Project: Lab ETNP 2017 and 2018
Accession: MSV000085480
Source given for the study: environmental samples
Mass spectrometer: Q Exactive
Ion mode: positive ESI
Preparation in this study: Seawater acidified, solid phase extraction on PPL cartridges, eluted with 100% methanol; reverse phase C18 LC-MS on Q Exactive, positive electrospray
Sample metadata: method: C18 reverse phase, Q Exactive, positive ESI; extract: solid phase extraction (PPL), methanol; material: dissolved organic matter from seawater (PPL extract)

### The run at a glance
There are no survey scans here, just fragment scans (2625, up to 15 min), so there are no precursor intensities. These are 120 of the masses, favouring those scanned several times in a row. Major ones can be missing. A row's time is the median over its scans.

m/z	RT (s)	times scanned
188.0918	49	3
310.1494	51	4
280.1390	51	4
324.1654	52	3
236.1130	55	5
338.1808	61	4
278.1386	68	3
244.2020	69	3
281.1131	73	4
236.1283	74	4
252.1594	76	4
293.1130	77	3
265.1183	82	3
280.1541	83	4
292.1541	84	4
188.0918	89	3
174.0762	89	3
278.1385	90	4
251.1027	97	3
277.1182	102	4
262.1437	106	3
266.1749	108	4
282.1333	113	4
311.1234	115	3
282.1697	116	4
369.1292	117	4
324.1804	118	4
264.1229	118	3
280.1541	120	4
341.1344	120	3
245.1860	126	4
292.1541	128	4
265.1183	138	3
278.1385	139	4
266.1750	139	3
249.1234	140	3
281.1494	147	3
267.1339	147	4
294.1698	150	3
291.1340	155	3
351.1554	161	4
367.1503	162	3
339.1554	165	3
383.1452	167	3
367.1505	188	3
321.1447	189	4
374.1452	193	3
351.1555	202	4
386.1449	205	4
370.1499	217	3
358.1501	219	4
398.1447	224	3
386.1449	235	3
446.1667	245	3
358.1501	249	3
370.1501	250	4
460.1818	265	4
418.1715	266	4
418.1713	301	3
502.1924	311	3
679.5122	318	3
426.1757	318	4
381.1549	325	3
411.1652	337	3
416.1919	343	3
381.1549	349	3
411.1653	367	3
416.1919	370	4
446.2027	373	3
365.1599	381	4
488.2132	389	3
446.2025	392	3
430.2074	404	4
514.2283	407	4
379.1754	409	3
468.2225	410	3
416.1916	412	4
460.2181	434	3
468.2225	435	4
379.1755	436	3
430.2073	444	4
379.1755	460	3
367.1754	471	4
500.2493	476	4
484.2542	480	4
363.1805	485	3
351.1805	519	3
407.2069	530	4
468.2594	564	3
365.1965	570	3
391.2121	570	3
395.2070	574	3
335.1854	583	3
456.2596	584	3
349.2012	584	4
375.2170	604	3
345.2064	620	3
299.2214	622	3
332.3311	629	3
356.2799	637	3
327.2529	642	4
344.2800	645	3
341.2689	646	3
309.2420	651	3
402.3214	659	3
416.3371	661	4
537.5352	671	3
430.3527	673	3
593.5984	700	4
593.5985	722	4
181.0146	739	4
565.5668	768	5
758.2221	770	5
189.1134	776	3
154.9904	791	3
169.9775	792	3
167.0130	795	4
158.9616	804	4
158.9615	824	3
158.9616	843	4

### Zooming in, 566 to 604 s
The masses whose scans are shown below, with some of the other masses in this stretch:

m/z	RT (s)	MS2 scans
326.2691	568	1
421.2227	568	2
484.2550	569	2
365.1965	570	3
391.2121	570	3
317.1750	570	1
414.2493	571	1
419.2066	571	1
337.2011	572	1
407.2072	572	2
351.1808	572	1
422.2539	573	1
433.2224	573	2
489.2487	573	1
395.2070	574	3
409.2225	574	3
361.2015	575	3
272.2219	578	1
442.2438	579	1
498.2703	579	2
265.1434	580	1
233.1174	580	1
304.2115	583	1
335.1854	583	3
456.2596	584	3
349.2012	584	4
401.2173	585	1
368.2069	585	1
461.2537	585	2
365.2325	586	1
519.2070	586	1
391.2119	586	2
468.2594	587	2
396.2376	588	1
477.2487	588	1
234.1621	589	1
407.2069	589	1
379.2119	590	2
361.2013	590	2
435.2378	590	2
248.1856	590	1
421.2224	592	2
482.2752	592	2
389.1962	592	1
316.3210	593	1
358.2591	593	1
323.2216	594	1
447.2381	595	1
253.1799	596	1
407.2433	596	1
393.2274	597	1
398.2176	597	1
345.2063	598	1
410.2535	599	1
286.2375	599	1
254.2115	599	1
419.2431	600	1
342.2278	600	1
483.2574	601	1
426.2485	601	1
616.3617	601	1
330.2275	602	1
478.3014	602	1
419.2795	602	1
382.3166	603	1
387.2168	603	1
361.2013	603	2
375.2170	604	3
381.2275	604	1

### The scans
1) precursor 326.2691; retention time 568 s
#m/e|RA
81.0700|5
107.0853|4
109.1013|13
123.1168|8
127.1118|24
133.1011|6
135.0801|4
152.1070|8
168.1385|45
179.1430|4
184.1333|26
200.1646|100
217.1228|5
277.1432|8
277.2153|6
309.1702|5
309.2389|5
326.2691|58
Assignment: The ion is C19H36NO3+. (p = 0.97).
Peaks:
- 326.2691 C19H36NO3+ (precursor)
- 277.2153 C18H29O2+
- 200.1646 C11H22NO2+
- 184.1333 C10H18NO2+
- 179.1430 C12H19O+
- 168.1385 C10H18NO+
- 152.1070 C9H14NO+
- 133.1011 C10H13+
- 127.1118 C8H15O+
- 123.1168 C9H15+
- 109.1013 C8H13+
- 81.0700 C6H9+

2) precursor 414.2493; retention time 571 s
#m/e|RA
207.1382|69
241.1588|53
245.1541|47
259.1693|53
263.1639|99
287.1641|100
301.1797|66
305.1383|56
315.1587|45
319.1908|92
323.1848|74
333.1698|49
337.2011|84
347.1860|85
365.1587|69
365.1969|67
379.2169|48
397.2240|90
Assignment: Likely formula C21H32O7 ([M+NH4]+, ion C21H36NO7+). (p = 0.95).
Peaks:
- 365.1969 C20H29O6+
- 347.1860 C20H27O5+
- 337.2011 C19H29O5+
- 333.1698 C19H25O5+
- 323.1848 C18H27O5+
- 319.1908 C19H27O4+
- 315.1587 C19H23O4+
- 301.1797 C19H25O3+
- 287.1641 C18H23O3+
- 263.1639 C16H23O3+
- 207.1382 C13H19O2+

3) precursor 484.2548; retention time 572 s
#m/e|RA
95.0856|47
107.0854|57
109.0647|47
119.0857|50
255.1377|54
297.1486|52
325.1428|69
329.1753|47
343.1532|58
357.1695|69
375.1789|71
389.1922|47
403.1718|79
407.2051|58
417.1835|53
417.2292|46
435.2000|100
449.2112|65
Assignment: Likely formula C24H34O9 ([M+NH4]+, ion C24H38NO9+). (p = 0.95).
Peaks:
- 435.2000 C23H31O8+
- 407.2051 C22H31O7+
- 357.1695 C21H25O5+
- 255.1377 C17H19O2+
- 119.0857 C9H11+
- 109.0647 C7H9O+
- 107.0854 C8H11+
- 95.0856 C7H11+

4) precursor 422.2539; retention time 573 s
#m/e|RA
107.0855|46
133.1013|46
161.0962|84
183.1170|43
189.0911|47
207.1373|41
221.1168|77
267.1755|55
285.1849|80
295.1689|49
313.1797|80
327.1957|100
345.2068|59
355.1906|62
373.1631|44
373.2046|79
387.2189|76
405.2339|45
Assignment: Likely formula C23H32O6 ([M+NH4]+, ion C23H36NO6+). (p = 0.97).
Peaks:
- 355.1906 C22H27O4+
- 345.2068 C21H29O4+
- 327.1957 C21H27O3+
- 313.1797 C20H25O3+
- 295.1689 C20H23O2+
- 285.1849 C19H25O2+
- 221.1168 C13H17O3+
- 207.1373 C13H19O2+
- 189.0911 C12H13O2+
- 183.1170 C14H15+
- 161.0962 C11H13O+
- 133.1013 C10H13+
- 107.0855 C8H11+

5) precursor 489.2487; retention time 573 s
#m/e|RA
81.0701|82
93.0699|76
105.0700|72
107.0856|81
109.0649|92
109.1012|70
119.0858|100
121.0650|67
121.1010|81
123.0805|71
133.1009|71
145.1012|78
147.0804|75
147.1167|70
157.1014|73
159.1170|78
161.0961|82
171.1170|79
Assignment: Ion formula probably C27H37O8+. (p = 0.83).
Peaks:
- 171.1170 C13H15+
- 161.0961 C11H13O+
- 159.1170 C12H15+
- 157.1014 C12H13+
- 147.1167 C11H15+
- 147.0804 C10H11O+
- 145.1012 C11H13+
- 133.1009 C10H13+
- 123.0805 C8H11O+
- 121.1010 C9H13+
- 121.0650 C8H9O+
- 119.0858 C9H11+
- 109.1012 C8H13+
- 109.0649 C7H9O+
- 107.0856 C8H11+
- 105.0700 C8H9+
- 93.0699 C7H9+
- 81.0701 C6H9+

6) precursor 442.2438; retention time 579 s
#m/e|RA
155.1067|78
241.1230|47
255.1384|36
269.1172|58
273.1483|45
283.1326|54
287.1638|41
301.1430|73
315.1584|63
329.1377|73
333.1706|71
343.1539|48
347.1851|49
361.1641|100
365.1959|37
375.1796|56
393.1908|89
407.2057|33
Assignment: Likely formula C22H32O8 ([M+NH4]+, ion C22H36NO8+). (p = 0.95).
Peaks:
- 407.2057 C22H31O7+
- 393.1908 C21H29O7+
- 375.1796 C21H27O6+
- 365.1959 C20H29O6+
- 361.1641 C20H25O6+
- 347.1851 C20H27O5+
- 343.1539 C20H23O5+
- 333.1706 C19H25O5+
- 329.1377 C19H21O5+
- 315.1584 C19H23O4+
- 241.1230 C16H17O2+
- 155.1067 C9H15O2+

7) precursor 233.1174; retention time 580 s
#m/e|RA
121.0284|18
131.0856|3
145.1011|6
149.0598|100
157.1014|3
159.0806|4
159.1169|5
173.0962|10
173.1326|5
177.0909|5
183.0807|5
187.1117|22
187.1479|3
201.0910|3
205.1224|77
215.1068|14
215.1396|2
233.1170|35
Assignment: The ion is C14H17O3+. (p = 1.00). Likely class: Organooxygen compounds.
Peaks:
- 233.1170 C14H17O3+ (precursor)
- 215.1068 C14H15O2+
- 205.1224 C13H17O2+
- 187.1117 C13H15O+
- 183.0807 C13H11O+
- 177.0909 C11H13O2+
- 173.0962 C12H13O+
- 159.1169 C12H15+
- 159.0806 C11H11O+
- 149.0598 C9H9O2+
- 145.1011 C11H13+
- 121.0284 C7H5O2+

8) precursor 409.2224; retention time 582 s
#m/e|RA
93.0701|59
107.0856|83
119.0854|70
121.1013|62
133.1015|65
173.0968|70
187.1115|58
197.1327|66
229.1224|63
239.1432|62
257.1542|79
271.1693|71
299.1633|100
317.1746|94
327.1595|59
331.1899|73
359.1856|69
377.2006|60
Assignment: Likely formula C22H32O7 ([M+H]+, ion C22H33O7+). (p = 0.78).
Peaks:
- 359.1856 C21H27O5+
- 331.1899 C20H27O4+
- 327.1595 C20H23O4+
- 317.1746 C19H25O4+
- 299.1633 C19H23O3+
- 271.1693 C18H23O2+
- 257.1542 C17H21O2+
- 229.1224 C15H17O2+
- 197.1327 C15H17+
- 187.1115 C13H15O+
- 173.0968 C12H13O+
- 133.1015 C10H13+
- 121.1013 C9H13+
- 119.0854 C9H11+
- 107.0856 C8H11+
- 93.0701 C7H9+

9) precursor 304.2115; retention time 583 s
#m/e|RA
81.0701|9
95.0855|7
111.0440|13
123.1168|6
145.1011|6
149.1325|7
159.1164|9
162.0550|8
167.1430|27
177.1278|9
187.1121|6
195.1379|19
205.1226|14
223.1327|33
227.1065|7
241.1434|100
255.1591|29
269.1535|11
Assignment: Likely formula C15H26O5 ([M+NH4]+, ion C15H30NO5+). (p = 0.96).
Peaks:
- 255.1591 C14H23O4+
- 241.1434 C13H21O4+
- 223.1327 C13H19O3+
- 205.1226 C13H17O2+
- 195.1379 C12H19O2+
- 187.1121 C13H15O+
- 177.1278 C12H17O+
- 167.1430 C11H19O+
- 159.1164 C12H15+
- 149.1325 C11H17+
- 145.1011 C11H13+
- 123.1168 C9H15+
- 111.0440 C6H7O2+
- 95.0855 C7H11+
- 81.0701 C6H9+

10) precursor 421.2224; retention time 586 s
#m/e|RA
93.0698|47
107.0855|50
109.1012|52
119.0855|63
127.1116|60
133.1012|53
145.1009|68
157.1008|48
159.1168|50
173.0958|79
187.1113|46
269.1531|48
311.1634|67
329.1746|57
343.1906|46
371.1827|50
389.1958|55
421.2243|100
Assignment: The ion is C23H33O7+. (p = 1.00).
Peaks:
- 421.2243 C23H33O7+ (precursor)
- 389.1958 C22H29O6+
- 343.1906 C21H27O4+
- 329.1746 C20H25O4+
- 311.1634 C20H23O3+
- 269.1531 C18H21O2+
- 187.1113 C13H15O+
- 173.0958 C12H13O+
- 159.1168 C12H15+
- 157.1008 C12H13+
- 145.1009 C11H13+
- 133.1012 C10H13+
- 127.1116 C8H15O+
- 119.0855 C9H11+
- 109.1012 C8H13+
- 107.0855 C8H11+
- 93.0698 C7H9+

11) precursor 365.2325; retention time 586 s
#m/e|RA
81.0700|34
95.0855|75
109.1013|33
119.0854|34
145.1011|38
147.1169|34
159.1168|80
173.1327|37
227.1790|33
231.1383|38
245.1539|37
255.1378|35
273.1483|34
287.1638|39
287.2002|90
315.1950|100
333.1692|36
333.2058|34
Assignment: The ion is C21H33O5+. (p = 0.91).
Peaks:
- 333.2058 C20H29O4+
- 315.1950 C20H27O3+
- 287.2002 C19H27O2+
- 287.1638 C18H23O3+
- 245.1539 C16H21O2+
- 231.1383 C15H19O2+
- 227.1790 C17H23+
- 173.1327 C13H17+
- 159.1168 C12H15+
- 147.1169 C11H15+
- 145.1011 C11H13+
- 119.0854 C9H11+
- 109.1013 C8H13+
- 95.0855 C7H11+
- 81.0700 C6H9+

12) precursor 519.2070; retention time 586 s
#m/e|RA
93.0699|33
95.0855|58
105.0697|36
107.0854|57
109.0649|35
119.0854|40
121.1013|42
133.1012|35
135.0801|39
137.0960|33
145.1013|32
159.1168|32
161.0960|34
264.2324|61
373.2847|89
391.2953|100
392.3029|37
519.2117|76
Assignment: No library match. No confident formula. By mass alone: 159.1168 C12H15+, 145.1013 C11H13+, 137.0960 C9H13O+, 135.0801 C9H11O+, 133.1012 C10H13+, 121.1013 C9H13+, 119.0854 C9H11+, 109.0649 C7H9O+, 107.0854 C8H11+, 105.0697 C8H9+, 95.0855 C7H11+, 93.0699 C7H9+.

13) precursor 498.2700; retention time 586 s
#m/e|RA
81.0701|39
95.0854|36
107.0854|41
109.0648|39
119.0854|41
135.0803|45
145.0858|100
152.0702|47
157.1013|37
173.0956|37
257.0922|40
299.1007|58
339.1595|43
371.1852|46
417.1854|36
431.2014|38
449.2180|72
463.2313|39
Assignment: Ion formula probably C25H40NO9+. (p = 0.81).
Peaks:
- 463.2313 C25H35O8+
- 449.2180 C24H33O8+
- 371.1852 C22H27O5+
- 299.1007 C13H17NO7+•
- 173.0956 C12H13O+
- 157.1013 C12H13+
- 152.0702 C8H10NO2+
- 145.0858 C7H13O3+
- 135.0803 C9H11O+
- 119.0854 C9H11+
- 109.0648 C7H9O+
- 107.0854 C8H11+
- 95.0854 C7H11+
- 81.0701 C6H9+

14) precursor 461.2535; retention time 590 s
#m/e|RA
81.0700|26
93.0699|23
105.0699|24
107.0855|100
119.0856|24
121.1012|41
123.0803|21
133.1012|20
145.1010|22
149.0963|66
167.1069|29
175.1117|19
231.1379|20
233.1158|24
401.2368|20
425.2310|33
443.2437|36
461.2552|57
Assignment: The ion is C26H37O7+. (p = 1.00).
Peaks:
- 461.2552 C26H37O7+ (precursor)
- 443.2437 C26H35O6+
- 425.2310 C26H33O5+
- 231.1379 C15H19O2+
- 175.1117 C12H15O+
- 167.1069 C10H15O2+
- 149.0963 C10H13O+
- 145.1010 C11H13+
- 133.1012 C10H13+
- 123.0803 C8H11O+
- 121.1012 C9H13+
- 119.0856 C9H11+
- 107.0855 C8H11+
- 105.0699 C8H9+
- 93.0699 C7H9+
- 81.0700 C6H9+

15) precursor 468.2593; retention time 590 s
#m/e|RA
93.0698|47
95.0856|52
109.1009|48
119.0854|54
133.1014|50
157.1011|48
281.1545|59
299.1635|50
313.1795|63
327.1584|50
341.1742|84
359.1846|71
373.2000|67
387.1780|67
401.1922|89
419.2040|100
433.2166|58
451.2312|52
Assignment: Likely formula C24H34O8 ([M+NH4]+, ion C24H38NO8+). (p = 0.97).
Peaks:
- 451.2312 C24H35O8+
- 373.2000 C22H29O5+
- 359.1846 C21H27O5+
- 341.1742 C21H25O4+
- 157.1011 C12H13+
- 133.1014 C10H13+
- 119.0854 C9H11+
- 109.1009 C8H13+
- 95.0856 C7H11+
- 93.0698 C7H9+

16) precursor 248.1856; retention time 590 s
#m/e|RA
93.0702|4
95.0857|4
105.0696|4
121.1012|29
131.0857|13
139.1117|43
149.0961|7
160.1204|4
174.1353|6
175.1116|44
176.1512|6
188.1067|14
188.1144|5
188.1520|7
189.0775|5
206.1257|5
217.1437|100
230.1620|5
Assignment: Ion formula probably C12H26NO4+. (p = 0.86).
Peaks:
- 217.1437 C11H21O4+
- 149.0961 C10H13O+
- 139.1117 C9H15O+
- 131.0857 C10H11+
- 121.1012 C9H13+

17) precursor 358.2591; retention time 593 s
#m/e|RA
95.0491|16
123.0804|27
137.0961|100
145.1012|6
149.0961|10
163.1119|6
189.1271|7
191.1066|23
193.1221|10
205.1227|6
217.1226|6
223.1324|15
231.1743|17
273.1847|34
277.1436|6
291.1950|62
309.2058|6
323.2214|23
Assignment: Likely formula C19H32O5 ([M+NH4]+, ion C19H36NO5+). (p = 0.99).
Peaks:
- 323.2214 C19H31O4+
- 309.2058 C18H29O4+
- 291.1950 C18H27O3+
- 273.1847 C18H25O2+
- 231.1743 C16H23O+
- 193.1221 C12H17O2+
- 191.1066 C12H15O2+
- 189.1271 C13H17O+
- 163.1119 C11H15O+
- 149.0961 C10H13O+
- 145.1012 C11H13+
- 137.0961 C9H13O+
- 123.0804 C8H11O+
- 95.0491 C6H7O+

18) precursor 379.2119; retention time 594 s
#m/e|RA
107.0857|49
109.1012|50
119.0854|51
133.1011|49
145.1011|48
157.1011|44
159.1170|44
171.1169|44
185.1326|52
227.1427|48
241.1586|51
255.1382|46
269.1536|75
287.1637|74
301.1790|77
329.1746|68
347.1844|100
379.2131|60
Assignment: Likely formula C21H30O6 ([M+H]+, ion C21H31O6+). (p = 0.85).
Peaks:
- 379.2131 C21H31O6+ (precursor)
- 347.1844 C20H27O5+
- 329.1746 C20H25O4+
- 301.1790 C19H25O3+
- 287.1637 C18H23O3+
- 269.1536 C18H21O2+
- 241.1586 C17H21O+
- 227.1427 C16H19O+
- 185.1326 C14H17+
- 171.1169 C13H15+
- 159.1170 C12H15+
- 157.1011 C12H13+
- 145.1011 C11H13+
- 133.1011 C10H13+
- 119.0854 C9H11+
- 109.1012 C8H13+
- 107.0857 C8H11+

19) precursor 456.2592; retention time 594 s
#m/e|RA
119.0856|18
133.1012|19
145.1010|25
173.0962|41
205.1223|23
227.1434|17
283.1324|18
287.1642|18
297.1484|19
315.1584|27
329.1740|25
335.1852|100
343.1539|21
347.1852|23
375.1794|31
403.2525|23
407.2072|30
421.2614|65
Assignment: Likely formula C23H34O8 ([M+NH4]+, ion C23H38NO8+). (p = 0.93).
Peaks:
- 407.2072 C22H31O7+
- 375.1794 C21H27O6+
- 347.1852 C20H27O5+
- 343.1539 C20H23O5+
- 335.1852 C19H27O5+
- 329.1740 C20H25O4+
- 227.1434 C16H19O+
- 205.1223 C13H17O2+
- 173.0962 C12H13O+
- 145.1010 C11H13+
- 133.1012 C10H13+
- 119.0856 C9H11+

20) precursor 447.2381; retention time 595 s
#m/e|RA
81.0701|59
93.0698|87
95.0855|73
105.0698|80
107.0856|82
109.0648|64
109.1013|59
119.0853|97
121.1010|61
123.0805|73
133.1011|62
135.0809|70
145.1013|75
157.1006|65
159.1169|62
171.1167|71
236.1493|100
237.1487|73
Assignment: The ion is C25H35O7+. (p = 0.98).
Peaks:
- 237.1487 C14H21O3+
- 171.1167 C13H15+
- 159.1169 C12H15+
- 157.1006 C12H13+
- 145.1013 C11H13+
- 135.0809 C9H11O+
- 133.1011 C10H13+
- 123.0805 C8H11O+
- 121.1010 C9H13+
- 119.0853 C9H11+
- 109.1013 C8H13+
- 109.0648 C7H9O+
- 107.0856 C8H11+
- 105.0698 C8H9+
- 95.0855 C7H11+
- 93.0698 C7H9+
- 81.0701 C6H9+

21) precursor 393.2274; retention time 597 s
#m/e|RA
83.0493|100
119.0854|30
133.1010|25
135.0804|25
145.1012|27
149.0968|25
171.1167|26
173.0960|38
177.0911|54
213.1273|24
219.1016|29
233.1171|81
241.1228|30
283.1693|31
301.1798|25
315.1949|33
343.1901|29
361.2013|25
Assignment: The ion is C22H33O6+. (p = 0.97).
Peaks:
- 361.2013 C21H29O5+
- 343.1901 C21H27O4+
- 315.1949 C20H27O3+
- 301.1798 C19H25O3+
- 283.1693 C19H23O2+
- 233.1171 C14H17O3+
- 219.1016 C13H15O3+
- 213.1273 C15H17O+
- 177.0911 C11H13O2+
- 173.0960 C12H13O+
- 171.1167 C13H15+
- 149.0968 C10H13O+
- 145.1012 C11H13+
- 135.0804 C9H11O+
- 133.1010 C10H13+
- 119.0854 C9H11+
- 83.0493 C5H7O+

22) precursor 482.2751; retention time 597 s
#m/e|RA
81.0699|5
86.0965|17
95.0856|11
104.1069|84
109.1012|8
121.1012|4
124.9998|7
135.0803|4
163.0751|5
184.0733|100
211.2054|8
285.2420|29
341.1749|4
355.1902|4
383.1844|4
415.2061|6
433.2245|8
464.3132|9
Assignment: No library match. Candidate ion formulas, none certain: C25H40NO8+, score 0.61. Under C25H40NO8+: assigned ions: 383.1844 C23H27O5+, 355.1902 C22H27O4+, 285.2420 C17H33O3+, 211.2054 C14H27O+, 163.0751 C10H11O2+, 135.0803 C9H11O+, 121.1012 C9H13+, 109.1012 C8H13+, 95.0856 C7H11+, 81.0699 C6H9+.

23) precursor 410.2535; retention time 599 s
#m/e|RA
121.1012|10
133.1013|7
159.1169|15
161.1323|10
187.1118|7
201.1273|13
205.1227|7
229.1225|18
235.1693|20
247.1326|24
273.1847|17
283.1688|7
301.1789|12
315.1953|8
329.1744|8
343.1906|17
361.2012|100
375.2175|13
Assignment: Likely formula C22H32O6 ([M+NH4]+, ion C22H36NO6+). (p = 1.00).
Peaks:
- 375.2175 C22H31O5+
- 361.2012 C21H29O5+
- 343.1906 C21H27O4+
- 329.1744 C20H25O4+
- 315.1953 C20H27O3+
- 301.1789 C19H25O3+
- 283.1688 C19H23O2+
- 273.1847 C18H25O2+
- 247.1326 C15H19O3+
- 235.1693 C15H23O2+
- 205.1227 C13H17O2+
- 201.1273 C14H17O+
- 187.1118 C13H15O+
- 161.1323 C12H17+
- 159.1169 C12H15+
- 133.1013 C10H13+
- 121.1012 C9H13+

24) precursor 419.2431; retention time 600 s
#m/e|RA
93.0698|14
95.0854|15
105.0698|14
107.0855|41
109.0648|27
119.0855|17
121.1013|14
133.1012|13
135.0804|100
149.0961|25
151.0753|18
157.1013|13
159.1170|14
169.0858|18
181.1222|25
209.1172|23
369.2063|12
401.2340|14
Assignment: The ion is C24H35O6+. (p = 1.00).
Peaks:
- 369.2063 C23H29O4+
- 209.1172 C12H17O3+
- 181.1222 C11H17O2+
- 169.0858 C9H13O3+
- 159.1170 C12H15+
- 157.1013 C12H13+
- 151.0753 C9H11O2+
- 149.0961 C10H13O+
- 135.0804 C9H11O+
- 133.1012 C10H13+
- 121.1013 C9H13+
- 119.0855 C9H11+
- 109.0648 C7H9O+
- 107.0855 C8H11+
- 105.0698 C8H9+
- 95.0854 C7H11+
- 93.0698 C7H9+

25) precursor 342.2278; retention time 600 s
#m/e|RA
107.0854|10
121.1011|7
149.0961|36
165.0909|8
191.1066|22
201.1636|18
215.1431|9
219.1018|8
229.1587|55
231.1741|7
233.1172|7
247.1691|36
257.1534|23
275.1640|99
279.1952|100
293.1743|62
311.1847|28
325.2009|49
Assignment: Likely formula C18H28O5 ([M+NH4]+, ion C18H32NO5+). (p = 0.99).
Peaks:
- 325.2009 C18H29O5+
- 311.1847 C17H27O5+
- 293.1743 C17H25O4+
- 279.1952 C17H27O3+
- 275.1640 C17H23O3+
- 257.1534 C17H21O2+
- 247.1691 C16H23O2+
- 231.1741 C16H23O+
- 229.1587 C16H21O+
- 215.1431 C15H19O+
- 201.1636 C15H21+
- 165.0909 C10H13O2+
- 149.0961 C10H13O+
- 121.1011 C9H13+
- 107.0854 C8H11+

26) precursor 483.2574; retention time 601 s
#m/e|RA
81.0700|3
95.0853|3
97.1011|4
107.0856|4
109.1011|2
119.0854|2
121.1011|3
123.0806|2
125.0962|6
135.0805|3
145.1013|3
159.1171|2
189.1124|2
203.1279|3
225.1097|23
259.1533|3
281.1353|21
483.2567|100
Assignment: Likely formula C23H40O9 ([M+Na]+, ion C23H40NaO9+). (p = 0.97).
Peaks:
- 483.2567 C23H40NaO9+ (precursor)
- 281.1353 C13H22NaO5+
- 259.1533 C13H23O5+
- 225.1097 C10H18NaO4+
- 203.1279 C10H19O4+
- 189.1124 C9H17O4+
- 159.1171 C12H15+
- 145.1013 C11H13+
- 135.0805 C9H11O+
- 125.0962 C8H13O+
- 123.0806 C8H11O+
- 121.1011 C9H13+
- 119.0854 C9H11+
- 109.1011 C8H13+
- 107.0856 C8H11+
- 97.1011 C7H13+
- 95.0853 C7H11+
- 81.0700 C6H9+

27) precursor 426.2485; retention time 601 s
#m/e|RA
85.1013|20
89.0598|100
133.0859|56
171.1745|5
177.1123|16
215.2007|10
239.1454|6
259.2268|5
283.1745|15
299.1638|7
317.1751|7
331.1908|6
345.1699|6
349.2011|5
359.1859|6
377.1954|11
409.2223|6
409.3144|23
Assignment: Likely formula C22H32O7 ([M+NH4]+, ion C22H36NO7+). (p = 0.96).
Peaks:
- 409.2223 C22H33O7+
- 377.1954 C21H29O6+
- 359.1859 C21H27O5+
- 349.2011 C20H29O5+
- 345.1699 C20H25O5+
- 331.1908 C20H27O4+
- 317.1751 C19H25O4+
- 299.1638 C19H23O3+
- 283.1745 C12H27O7+
- 259.2268 C15H31O3+
- 215.2007 C13H27O2+
- 177.1123 C8H17O4+
- 171.1745 C11H23O+
- 133.0859 C6H13O3+
- 89.0598 C4H9O2+
- 85.1013 C6H13+

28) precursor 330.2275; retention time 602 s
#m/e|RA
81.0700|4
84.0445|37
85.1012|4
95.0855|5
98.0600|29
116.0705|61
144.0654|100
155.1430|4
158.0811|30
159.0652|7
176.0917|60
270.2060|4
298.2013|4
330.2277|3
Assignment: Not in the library, but it fragments like aminoadipic-acid-C10:0 (CCCCCCCCCC(=O)NC(CCCC(=O)O)C(=O)O) offset by +14.0157 = +CH2. 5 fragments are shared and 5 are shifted. Formula C17H31NO5, [M+H]+. Likely change: one more CH2 (methylated form or homolog). Treat the relationship as a lead only.
Peaks:
- 330.2277 C17H32NO5+ (precursor)
- 176.0917 C7H14NO4+
- 159.0652 C7H11O4+
- 158.0811 C7H12NO3+
- 155.1430 C10H19O+
- 144.0654 C6H10NO3+
- 116.0705 C5H10NO2+
- 98.0600 C5H8NO+
- 95.0855 C7H11+
- 85.1012 C6H13+
- 84.0445 C4H6NO+
- 81.0700 C6H9+

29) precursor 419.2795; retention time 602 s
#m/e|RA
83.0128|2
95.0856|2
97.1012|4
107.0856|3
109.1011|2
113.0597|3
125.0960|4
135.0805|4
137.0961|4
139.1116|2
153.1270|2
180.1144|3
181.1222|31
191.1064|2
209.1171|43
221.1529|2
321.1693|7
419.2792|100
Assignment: The ion is C25H39O5+. (p = 1.00).
Peaks:
- 419.2792 C25H39O5+ (precursor)
- 321.1693 C18H25O5+
- 221.1529 C14H21O2+
- 209.1171 C12H17O3+
- 191.1064 C12H15O2+
- 181.1222 C11H17O2+
- 153.1270 C10H17O+
- 139.1116 C9H15O+
- 137.0961 C9H13O+
- 135.0805 C9H11O+
- 125.0960 C8H13O+
- 113.0597 C6H9O2+
- 109.1011 C8H13+
- 107.0856 C8H11+
- 97.1012 C7H13+
- 95.0856 C7H11+
- 83.0128 C4H3O2+

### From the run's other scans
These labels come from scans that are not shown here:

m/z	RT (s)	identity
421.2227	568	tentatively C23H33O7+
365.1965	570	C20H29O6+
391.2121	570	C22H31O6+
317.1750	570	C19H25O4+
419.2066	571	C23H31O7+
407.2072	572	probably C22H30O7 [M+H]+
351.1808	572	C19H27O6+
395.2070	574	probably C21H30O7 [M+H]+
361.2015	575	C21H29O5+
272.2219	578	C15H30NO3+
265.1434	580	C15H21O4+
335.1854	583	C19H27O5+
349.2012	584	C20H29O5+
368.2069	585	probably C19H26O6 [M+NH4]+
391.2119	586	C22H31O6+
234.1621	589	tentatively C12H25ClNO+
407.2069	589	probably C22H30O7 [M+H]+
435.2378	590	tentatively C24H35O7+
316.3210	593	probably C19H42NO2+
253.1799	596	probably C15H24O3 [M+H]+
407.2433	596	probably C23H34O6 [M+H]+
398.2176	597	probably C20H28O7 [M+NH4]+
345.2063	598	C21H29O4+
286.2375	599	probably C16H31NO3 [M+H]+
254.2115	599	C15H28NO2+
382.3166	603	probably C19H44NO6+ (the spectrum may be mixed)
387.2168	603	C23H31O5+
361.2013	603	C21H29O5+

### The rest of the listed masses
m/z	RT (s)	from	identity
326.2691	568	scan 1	C19H36NO3+
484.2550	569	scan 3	probably C24H34O9 [M+NH4]+
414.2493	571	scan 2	probably C21H32O7 [M+NH4]+
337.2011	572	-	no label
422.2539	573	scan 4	probably C23H32O6 [M+NH4]+
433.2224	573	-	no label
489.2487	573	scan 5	tentatively C27H37O8+
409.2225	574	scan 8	probably C22H32O7 [M+H]+
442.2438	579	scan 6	probably C22H32O8 [M+NH4]+
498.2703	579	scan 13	tentatively C25H40NO9+
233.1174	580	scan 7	C14H17O3+
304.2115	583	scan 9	probably C15H26O5 [M+NH4]+
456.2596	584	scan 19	probably C23H34O8 [M+NH4]+
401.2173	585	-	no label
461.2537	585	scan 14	C26H37O7+
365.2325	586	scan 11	C21H33O5+
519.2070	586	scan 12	no label
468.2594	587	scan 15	probably C24H34O8 [M+NH4]+
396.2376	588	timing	probably [M+NH4]+ of the molecule that gives 379.2119 (C21H30O6)
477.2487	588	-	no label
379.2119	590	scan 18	probably C21H30O6 [M+H]+
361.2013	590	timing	probably [M+H-H2O]+ of the molecule that gives 379.2119 (C21H30O6)
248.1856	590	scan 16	tentatively C12H26NO4+
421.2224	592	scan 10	C23H33O7+
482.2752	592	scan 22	no label
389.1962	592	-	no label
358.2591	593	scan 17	probably C19H32O5 [M+NH4]+
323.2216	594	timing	probably [M+H-H2O]+ of the molecule that gives 358.2591 (C19H32O5)
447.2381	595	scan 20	C25H35O7+
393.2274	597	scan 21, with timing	probably [M+H]+ of the molecule that gives 410.2535 (C22H32O6)
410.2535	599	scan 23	probably C22H32O6 [M+NH4]+
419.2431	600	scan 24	C24H35O6+
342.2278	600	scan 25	probably C18H28O5 [M+NH4]+
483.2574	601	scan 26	probably C23H40O9 [M+Na]+
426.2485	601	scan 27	probably C22H32O7 [M+NH4]+
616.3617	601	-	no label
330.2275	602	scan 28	probably C17H31NO5 [M+H]+
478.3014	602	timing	probably [M+NH4]+ of the molecule that gives 483.2574 (C23H40O9)
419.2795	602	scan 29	C25H39O5+
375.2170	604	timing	probably [M+H-H2O]+ of the molecule that gives 410.2535 (C22H32O6)
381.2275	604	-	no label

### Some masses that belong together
- At 590 s, 3 masses probably come from one molecule, C21H30O6: 379.2119 [M+H]+, 396.2376 [M+NH4]+ and 361.2013 [M+H-H2O]+.
- At 593 s, 2 masses probably come from one molecule, C19H32O5: 358.2591 [M+NH4]+ and 323.2216 [M+H-H2O]+.
- At 599 s, 3 masses probably come from one molecule, C22H32O6: 410.2535 [M+NH4]+, 393.2274 [M+H]+ and 375.2170 [M+H-H2O]+.
- At 601 s, 2 masses probably come from one molecule, C23H40O9: 483.2574 [M+Na]+ and 478.3014 [M+NH4]+.